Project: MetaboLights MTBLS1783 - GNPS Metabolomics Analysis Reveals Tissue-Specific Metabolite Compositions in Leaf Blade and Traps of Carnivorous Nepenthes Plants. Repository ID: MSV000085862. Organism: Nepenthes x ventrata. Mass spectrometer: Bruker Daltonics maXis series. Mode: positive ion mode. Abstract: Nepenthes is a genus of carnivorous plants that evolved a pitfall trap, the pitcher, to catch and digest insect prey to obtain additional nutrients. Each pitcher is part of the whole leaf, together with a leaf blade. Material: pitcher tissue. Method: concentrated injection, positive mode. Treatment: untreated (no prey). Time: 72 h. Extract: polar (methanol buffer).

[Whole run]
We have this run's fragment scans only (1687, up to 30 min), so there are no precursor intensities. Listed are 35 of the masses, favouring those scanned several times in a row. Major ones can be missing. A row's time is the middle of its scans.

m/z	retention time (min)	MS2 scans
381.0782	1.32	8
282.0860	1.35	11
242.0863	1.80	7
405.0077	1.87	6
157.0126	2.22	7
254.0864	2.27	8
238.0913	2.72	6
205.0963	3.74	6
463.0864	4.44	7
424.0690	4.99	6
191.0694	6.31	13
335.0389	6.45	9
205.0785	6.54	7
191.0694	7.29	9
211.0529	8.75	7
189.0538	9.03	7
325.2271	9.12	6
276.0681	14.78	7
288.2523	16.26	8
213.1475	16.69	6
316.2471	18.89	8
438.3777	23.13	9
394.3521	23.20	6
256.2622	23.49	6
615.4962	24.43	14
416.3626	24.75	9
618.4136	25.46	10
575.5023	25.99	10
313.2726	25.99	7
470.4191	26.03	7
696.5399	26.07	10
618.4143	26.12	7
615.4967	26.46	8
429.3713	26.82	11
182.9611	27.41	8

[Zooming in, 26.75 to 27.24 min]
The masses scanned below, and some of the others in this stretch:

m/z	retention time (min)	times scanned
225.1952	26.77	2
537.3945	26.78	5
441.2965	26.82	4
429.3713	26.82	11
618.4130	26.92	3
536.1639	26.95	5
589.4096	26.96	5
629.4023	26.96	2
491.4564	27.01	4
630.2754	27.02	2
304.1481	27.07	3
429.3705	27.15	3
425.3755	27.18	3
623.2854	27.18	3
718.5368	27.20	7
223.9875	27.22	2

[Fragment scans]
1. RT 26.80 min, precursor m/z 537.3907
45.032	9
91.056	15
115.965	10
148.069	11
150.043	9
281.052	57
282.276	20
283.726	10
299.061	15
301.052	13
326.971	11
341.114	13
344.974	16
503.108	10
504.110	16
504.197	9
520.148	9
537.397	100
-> By mass alone: 45.032 C2H5O+.

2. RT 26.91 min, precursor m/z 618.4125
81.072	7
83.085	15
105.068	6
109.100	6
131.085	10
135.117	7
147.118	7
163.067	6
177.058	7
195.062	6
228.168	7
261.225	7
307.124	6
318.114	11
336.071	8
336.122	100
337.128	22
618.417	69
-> By mass alone: 147.118 C11H15+, 135.117 C10H15+, 131.085 C10H11+, 83.085 C6H11+.

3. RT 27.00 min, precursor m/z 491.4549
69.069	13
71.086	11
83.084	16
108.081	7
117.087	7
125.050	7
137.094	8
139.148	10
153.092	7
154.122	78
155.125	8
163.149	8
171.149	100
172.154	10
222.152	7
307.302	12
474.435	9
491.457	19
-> Formula only (level 4): ion C31H59N2O2+; adduct uncertain.
Assigned peaks: 69.069 C5H9+; 71.086 C5H11+; 83.084 C6H11+; 108.081 C7H10N+; 139.148 C10H19+; 153.092 C9H13O2+; 154.122 C9H16NO+; 171.149 C9H19N2O+; 491.457 C31H59N2O2+ precursor

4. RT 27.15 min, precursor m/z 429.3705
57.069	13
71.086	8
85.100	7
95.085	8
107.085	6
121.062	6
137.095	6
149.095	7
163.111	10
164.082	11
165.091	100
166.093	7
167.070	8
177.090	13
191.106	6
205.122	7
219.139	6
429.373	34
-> Ion formula C29H49O2+; adduct and structure open. Class: Prenol lipids.
Assigned peaks: 57.069 C4H9+; 71.086 C5H11+; 85.100 C6H13+; 95.085 C7H11+; 107.085 C8H11+; 137.095 C9H13O+; 149.095 C10H13O+; 163.111 C11H15O+; 164.082 C10H12O2+•; 165.091 C10H13O2+; 177.090 C11H13O2+; 191.106 C12H15O2+; 205.122 C13H17O2+; 429.373 C29H49O2+ precursor
Chance of each structure for C29H48O2 [M+H]+: Cc1c(C)c2c(c(C)c1O)CCC(C)(C=CCC(C)CCCC(C)CCCC(C)C)O2 (26%); something else (74%)

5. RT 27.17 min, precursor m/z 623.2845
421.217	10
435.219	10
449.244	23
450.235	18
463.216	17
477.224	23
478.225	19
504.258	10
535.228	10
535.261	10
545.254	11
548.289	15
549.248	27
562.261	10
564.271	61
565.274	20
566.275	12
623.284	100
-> Best ion formula, uncertain: C36H39N4O6+.
Assigned peaks: 421.217 C30H29O2+; 435.219 C28H27N4O+; 450.235 C26H32N3O4+; 463.216 C34H27N2+; 504.258 C30H36N2O5+•; 535.228 C32H31N4O4+ loss of C4H8O2; 535.261 C34H35N2O4+ loss of C2H4N2O2; 545.254 C34H33N4O3+ loss of C2H6O3; 548.289 C35H38N3O3+ loss of CHNO3; 549.248 C33H33N4O4+ loss of C3H6O2; 623.284 C36H39N4O6+ precursor

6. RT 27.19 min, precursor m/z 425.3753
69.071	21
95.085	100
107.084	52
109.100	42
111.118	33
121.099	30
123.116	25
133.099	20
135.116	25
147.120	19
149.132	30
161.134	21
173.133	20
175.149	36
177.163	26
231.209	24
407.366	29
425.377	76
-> Ion formula C30H49O+; adduct and structure open.
Assigned peaks: 69.071 C5H9+; 95.085 C7H11+; 109.100 C8H13+; 111.118 C8H15+; 123.116 C9H15+; 135.116 C10H15+; 149.132 C11H17+; 173.133 C13H17+; 175.149 C13H19+; 177.163 C13H21+; 231.209 C17H27+; 407.366 C30H47+ loss of H2O; 425.377 C30H49O+ precursor

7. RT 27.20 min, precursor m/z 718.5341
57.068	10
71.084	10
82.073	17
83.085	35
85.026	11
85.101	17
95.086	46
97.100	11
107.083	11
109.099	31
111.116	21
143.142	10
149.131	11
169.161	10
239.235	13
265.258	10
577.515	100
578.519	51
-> PE 34:1, C39H76NO8P, [M+H]+; phosphatidylethanolamine by its class-specific fragments.
Assigned peaks: 71.084 C5H11+; 83.085 C6H11+; 85.101 C6H13+; 95.086 C7H11+; 97.100 C7H13+; 111.116 C8H15+; 143.142 C9H19O+; 149.131 C11H17+; 239.235 C16H31O+; 577.515 C37H69O4+

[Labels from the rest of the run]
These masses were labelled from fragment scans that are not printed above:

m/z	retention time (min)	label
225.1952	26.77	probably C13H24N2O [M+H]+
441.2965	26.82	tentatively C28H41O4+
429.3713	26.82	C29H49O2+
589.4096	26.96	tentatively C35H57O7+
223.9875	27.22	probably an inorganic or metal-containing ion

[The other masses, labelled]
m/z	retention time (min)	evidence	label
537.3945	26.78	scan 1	unlabelled
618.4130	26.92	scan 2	unlabelled
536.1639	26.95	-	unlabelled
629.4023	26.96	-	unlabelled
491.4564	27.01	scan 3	C31H59N2O2+
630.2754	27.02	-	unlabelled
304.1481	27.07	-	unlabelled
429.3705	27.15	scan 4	C29H49O2+
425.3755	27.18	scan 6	C30H49O+
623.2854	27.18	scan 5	tentatively C36H39N4O6+
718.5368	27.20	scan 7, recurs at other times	PE 34:1, C39H76NO8P [M+H]+ (perhaps background, or a peak's tail)